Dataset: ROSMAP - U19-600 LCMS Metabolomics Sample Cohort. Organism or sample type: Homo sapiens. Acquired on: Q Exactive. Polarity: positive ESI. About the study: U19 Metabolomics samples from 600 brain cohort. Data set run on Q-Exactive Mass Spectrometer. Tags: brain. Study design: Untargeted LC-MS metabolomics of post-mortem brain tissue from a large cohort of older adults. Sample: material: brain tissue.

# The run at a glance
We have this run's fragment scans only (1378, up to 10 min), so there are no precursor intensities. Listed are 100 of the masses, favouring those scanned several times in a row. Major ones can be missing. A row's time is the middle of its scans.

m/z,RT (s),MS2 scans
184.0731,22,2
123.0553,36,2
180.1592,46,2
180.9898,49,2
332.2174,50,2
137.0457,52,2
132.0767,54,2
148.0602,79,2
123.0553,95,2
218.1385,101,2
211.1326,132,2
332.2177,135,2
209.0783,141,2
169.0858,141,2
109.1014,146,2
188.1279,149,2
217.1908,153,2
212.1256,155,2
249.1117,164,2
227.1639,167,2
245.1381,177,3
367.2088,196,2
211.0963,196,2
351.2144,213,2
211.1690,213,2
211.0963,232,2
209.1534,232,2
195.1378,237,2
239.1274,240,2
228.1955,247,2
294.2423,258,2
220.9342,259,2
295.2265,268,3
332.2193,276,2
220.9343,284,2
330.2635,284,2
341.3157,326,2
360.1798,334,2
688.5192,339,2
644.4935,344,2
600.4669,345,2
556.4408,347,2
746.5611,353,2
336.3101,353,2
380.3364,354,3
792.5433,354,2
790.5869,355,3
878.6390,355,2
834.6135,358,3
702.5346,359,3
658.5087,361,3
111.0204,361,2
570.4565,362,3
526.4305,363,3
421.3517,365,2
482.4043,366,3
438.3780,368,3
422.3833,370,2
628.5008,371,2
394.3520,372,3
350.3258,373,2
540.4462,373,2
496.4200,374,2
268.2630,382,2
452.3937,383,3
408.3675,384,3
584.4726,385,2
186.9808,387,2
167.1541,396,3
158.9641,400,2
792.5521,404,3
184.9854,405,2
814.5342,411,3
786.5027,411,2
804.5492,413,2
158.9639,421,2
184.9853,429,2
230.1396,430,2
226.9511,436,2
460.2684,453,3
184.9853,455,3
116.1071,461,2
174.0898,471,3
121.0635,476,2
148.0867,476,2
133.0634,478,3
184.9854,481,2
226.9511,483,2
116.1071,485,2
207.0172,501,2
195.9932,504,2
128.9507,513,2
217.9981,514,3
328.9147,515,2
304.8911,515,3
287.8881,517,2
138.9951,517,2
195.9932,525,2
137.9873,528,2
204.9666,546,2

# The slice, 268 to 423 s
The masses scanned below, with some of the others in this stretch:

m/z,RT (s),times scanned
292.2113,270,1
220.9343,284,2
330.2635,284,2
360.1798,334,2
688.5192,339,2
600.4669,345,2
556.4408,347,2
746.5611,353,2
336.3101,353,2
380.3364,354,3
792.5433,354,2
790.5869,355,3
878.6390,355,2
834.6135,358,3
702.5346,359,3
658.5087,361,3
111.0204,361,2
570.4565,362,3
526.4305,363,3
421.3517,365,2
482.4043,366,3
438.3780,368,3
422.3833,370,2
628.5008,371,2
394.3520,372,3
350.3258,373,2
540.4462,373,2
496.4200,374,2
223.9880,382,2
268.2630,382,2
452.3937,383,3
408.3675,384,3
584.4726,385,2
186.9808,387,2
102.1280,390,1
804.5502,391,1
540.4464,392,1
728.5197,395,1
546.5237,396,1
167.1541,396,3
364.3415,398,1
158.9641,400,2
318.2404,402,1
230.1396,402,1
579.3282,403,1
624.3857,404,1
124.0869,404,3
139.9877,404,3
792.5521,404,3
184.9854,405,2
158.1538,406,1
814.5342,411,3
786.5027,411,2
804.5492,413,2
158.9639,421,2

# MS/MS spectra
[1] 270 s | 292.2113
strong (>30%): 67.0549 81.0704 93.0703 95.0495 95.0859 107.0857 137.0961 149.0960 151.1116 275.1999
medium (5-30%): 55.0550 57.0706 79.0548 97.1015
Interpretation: Low-mass fragments fit 107.0857 C8H11+, 97.1015 C7H13+, 95.0859 C7H11+, 93.0703 C7H9+, 81.0704 C6H9+.

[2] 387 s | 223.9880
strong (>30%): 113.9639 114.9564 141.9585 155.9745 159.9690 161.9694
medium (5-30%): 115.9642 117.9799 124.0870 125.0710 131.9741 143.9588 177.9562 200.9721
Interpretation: Reads as inorganic or metal-containing ion. (p = 0.80)

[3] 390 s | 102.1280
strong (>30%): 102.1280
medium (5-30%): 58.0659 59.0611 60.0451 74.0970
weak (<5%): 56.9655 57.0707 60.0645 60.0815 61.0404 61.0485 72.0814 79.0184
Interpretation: Neutral losses: C2H4 to 74.0970. Assigned product ions: 74.0970 C4H12N+, 58.0659 C3H8N+. [M+H]+ of C6H15N, probably Triethylamine, CCN(CC)CC.

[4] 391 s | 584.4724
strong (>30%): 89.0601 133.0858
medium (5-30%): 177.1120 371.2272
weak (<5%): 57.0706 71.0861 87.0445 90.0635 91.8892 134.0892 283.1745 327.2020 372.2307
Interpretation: Assigned ions: 371.2272 C16H35O9+, 177.1120 C8H17O4+, 133.0858 C6H13O3+, 89.0601 C4H9O2+, 87.0445 C4H7O2+. Tentatively CCCCCCCCCCCCCCOCCOCCOCCOCCOCCOCCOCCOCCO or a related isomer (C30H62O9, [M+NH4]+). (p = 0.59) Likely class: Organooxygen compounds.

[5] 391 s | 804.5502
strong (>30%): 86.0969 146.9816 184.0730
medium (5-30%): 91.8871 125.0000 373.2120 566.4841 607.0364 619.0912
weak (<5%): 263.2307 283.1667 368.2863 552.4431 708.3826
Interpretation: Fragments: 146.9816 C2H5NaO4P+, 86.0969 C5H12N+. Best ion formula, uncertain: C44H80NNaO8P+. (p = 0.87) Likely class: Glycerophospholipids.

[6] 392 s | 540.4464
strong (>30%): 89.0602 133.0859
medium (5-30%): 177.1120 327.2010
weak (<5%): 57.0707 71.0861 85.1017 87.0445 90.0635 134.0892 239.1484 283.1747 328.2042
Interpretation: Tentatively CCCCCCCCCCCCCCOCCOCCOCCOCCOCCOCCOCCO or a related isomer (C28H58O8, [M+NH4]+). (p = 0.60) Likely class: Organooxygen compounds.

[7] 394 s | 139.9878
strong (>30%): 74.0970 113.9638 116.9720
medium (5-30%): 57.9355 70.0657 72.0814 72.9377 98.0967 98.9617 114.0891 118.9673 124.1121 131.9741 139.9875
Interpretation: Reads as inorganic or metal-containing ion. A better scan would help confirm this. (p = 0.78)

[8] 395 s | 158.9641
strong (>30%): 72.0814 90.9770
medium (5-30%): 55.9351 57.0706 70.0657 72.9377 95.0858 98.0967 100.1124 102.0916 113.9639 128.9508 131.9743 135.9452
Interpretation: Reads as salt cluster ion. A better scan would help confirm this. (p = 0.78)

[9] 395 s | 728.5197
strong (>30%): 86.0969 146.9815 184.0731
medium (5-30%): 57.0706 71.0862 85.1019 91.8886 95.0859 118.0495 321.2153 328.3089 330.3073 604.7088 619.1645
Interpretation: Fragment formulas: 146.9815 C2H5NaO4P+, 95.0859 C7H11+, 86.0969 C5H12N+, 85.1019 C6H13+, 71.0862 C5H11+, 57.0706 C4H9+. Best ion formula, uncertain: C38H76NNaO8P+. (p = 0.57)

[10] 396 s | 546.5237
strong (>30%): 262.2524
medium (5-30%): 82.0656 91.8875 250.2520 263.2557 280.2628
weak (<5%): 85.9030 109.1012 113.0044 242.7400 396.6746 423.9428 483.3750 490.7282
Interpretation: A weak lead: Cer 36:2;O2, C36H69NO3, [M+H-H2O]+. Another ion of the same compound would help confirm this. (p = 0.51)

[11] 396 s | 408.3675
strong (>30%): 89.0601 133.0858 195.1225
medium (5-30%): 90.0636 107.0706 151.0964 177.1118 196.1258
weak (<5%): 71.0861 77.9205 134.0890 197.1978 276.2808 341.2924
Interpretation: Fragments: 195.1225 C8H19O5+, 151.0964 C6H15O4+. Tentatively 2-[2-[2-(2-tetradecoxyethoxy)ethoxy]ethoxy]ethanol, CCCCCCCCCCCCCCOCCOCCOCCOCCO or a related isomer (C22H46O5, [M+NH4]+). (p = 0.63) Likely class: Organooxygen compounds.

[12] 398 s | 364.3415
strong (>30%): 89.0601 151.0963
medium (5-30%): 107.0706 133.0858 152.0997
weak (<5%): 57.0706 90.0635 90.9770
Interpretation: Peaks explained: 151.0963 C6H15O4+, 107.0706 C4H11O3+. Tentatively 2-[2-(2-tetradecoxyethoxy)ethoxy]ethanol, CCCCCCCCCCCCCCOCCOCCOCCO or a related isomer (C20H42O4, [M+NH4]+). (p = 0.52) Likely class: Organooxygen compounds.

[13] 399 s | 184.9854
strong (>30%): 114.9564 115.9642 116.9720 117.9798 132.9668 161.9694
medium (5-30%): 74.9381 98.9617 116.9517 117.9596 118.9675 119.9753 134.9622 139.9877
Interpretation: Reads as inorganic or metal-containing ion. A better scan would help confirm this. (p = 0.78)

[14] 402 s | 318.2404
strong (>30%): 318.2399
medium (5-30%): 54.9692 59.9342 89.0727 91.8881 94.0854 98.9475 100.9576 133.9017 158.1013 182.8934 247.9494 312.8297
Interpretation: Composition C18H33NNaO2+; not identified further. Another ion of the same compound would help confirm this.

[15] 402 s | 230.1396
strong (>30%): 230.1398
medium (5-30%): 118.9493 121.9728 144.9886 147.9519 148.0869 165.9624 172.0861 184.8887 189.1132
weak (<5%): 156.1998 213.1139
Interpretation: Neutral losses: NH3 to 213.1139. Composition C12H16N5+; not identified further. A better scan would help confirm this.

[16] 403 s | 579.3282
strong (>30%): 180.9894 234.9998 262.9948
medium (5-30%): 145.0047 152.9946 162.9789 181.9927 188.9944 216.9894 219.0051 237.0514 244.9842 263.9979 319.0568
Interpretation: Assigned ions: 262.9948 C8H8O8P+, 234.9998 C7H8O7P+, 180.9894 C4H6O6P+, 152.9946 C3H6O5P+. Likely formula C28H51O10P ([M+H]+, ion C28H52O10P+). (p = 0.86).
Ranked candidates for C28H51O10P [M+H]+: CCCCOC(=O)CC(C(=O)OCCCC)P(=O)(OCCCC)C(CC(=O)OCCCC)C(=O)OCCCC (in silico): 0.18; other: 0.82

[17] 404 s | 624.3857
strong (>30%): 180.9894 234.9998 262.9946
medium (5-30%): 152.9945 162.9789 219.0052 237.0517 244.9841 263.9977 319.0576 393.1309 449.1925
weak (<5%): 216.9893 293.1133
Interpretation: Assigned ions: 262.9946 C8H8O8P+, 234.9998 C7H8O7P+, 219.0052 C7H8O6P+, 180.9894 C4H6O6P+. Best ion formula, uncertain: C30H59NO10P+. (p = 0.67)

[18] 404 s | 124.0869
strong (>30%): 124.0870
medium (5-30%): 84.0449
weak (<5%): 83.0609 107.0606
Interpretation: Neutral losses: NH3 to 107.0606. Assigned ions: 107.0606 C6H7N2+, 83.0609 C4H7N2+. Composition C6H10N3+; not identified further.

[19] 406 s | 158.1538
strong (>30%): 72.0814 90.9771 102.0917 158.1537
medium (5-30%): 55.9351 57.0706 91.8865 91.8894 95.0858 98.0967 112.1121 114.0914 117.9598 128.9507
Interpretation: Neutral losses: C4H8 to 102.0917. Fragments: 114.0914 C6H12NO+, 102.0917 C5H12NO+, 98.0967 C6H12N+, 95.0858 C7H11+, 72.0814 C4H10N+, 57.0706 C4H9+. Likely formula C9H19NO ([M+H]+, ion C9H20NO+). (p = 0.80)

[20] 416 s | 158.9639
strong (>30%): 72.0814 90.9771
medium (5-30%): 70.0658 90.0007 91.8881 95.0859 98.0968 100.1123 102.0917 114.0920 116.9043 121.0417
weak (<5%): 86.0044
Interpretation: No confident match or formula.

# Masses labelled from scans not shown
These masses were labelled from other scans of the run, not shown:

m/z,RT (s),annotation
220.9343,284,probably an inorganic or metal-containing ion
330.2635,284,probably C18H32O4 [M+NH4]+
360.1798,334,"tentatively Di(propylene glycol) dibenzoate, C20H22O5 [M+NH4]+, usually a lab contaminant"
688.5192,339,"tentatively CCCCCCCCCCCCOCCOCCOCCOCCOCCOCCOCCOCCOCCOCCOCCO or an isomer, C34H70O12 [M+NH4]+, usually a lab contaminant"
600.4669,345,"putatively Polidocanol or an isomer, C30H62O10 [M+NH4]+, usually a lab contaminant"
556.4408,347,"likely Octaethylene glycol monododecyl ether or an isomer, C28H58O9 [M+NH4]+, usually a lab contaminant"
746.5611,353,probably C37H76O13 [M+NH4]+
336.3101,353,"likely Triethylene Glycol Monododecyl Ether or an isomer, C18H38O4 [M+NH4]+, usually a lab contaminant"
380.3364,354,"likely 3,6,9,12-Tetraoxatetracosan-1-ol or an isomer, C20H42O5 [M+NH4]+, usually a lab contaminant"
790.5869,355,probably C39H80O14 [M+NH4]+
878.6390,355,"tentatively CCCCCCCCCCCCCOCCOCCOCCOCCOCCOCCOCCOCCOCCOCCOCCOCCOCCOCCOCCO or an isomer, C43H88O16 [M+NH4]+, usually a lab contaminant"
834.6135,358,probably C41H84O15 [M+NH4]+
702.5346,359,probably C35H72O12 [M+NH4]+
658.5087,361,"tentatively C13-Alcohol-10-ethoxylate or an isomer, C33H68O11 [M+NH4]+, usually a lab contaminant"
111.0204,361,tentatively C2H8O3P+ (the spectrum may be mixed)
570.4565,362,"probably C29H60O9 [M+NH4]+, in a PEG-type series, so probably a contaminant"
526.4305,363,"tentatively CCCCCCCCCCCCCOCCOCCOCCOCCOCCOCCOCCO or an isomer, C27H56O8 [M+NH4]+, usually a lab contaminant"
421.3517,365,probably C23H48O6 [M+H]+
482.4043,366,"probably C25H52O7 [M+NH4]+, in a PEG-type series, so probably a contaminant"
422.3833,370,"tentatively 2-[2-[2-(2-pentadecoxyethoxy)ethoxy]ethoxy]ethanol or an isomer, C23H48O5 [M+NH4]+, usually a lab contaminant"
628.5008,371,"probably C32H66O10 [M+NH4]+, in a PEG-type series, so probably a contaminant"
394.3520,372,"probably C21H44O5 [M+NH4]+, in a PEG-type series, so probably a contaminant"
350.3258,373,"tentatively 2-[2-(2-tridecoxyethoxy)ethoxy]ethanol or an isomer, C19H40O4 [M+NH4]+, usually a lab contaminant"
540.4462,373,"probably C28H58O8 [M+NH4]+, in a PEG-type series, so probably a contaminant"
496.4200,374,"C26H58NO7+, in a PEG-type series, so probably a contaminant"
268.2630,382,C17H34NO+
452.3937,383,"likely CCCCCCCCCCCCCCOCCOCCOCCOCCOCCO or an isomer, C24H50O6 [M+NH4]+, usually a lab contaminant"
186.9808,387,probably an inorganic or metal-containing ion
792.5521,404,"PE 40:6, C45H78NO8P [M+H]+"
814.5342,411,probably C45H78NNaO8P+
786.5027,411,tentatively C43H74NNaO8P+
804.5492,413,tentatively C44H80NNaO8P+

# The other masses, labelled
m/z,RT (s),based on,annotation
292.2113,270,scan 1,not assigned
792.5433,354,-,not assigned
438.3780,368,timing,probably [M+NH4]+ of the molecule that gives 421.3517 (C23H48O6)
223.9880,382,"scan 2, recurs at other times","probably an inorganic or metal-containing ion (perhaps background, or a peak's tail)"
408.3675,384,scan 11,"tentatively 2-[2-[2-(2-tetradecoxyethoxy)ethoxy]ethoxy]ethanol or an isomer, C22H46O5 [M+NH4]+, usually a lab contaminant"
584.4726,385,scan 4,"tentatively CCCCCCCCCCCCCCOCCOCCOCCOCCOCCOCCOCCOCCO or an isomer, C30H62O9 [M+NH4]+, usually a lab contaminant"
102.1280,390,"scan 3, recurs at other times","likely Triethylamine, C6H15N [M+H]+, usually a lab contaminant (perhaps background, or a peak's tail)"
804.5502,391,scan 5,tentatively C44H80NNaO8P+
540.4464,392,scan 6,"tentatively CCCCCCCCCCCCCCOCCOCCOCCOCCOCCOCCOCCO or an isomer, C28H58O8 [M+NH4]+, usually a lab contaminant"
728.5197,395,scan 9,tentatively C38H76NNaO8P+
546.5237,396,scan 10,"tentatively Cer 36:2;O2, C36H69NO3 [M+H-H2O]+"
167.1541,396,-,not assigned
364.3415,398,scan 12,"tentatively 2-[2-(2-tetradecoxyethoxy)ethoxy]ethanol or an isomer, C20H42O4 [M+NH4]+, usually a lab contaminant"
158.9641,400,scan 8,probably a salt cluster ion
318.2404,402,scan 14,probably C18H33NNaO2+
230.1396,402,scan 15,probably C12H16N5+
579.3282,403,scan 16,probably C28H51O10P [M+H]+
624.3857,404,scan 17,tentatively C30H59NO10P+
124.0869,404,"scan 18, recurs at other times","probably C6H10N3+ (perhaps background, or a peak's tail)"
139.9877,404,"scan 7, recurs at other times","probably an inorganic or metal-containing ion (perhaps background, or a peak's tail)"
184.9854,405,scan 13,probably an inorganic or metal-containing ion
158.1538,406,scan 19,probably C9H19NO [M+H]+
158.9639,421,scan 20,not assigned

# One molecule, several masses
- At 365 s, 2 masses probably come from one molecule, C23H48O6: 421.3517 [M+H]+ and 438.3780 [M+NH4]+.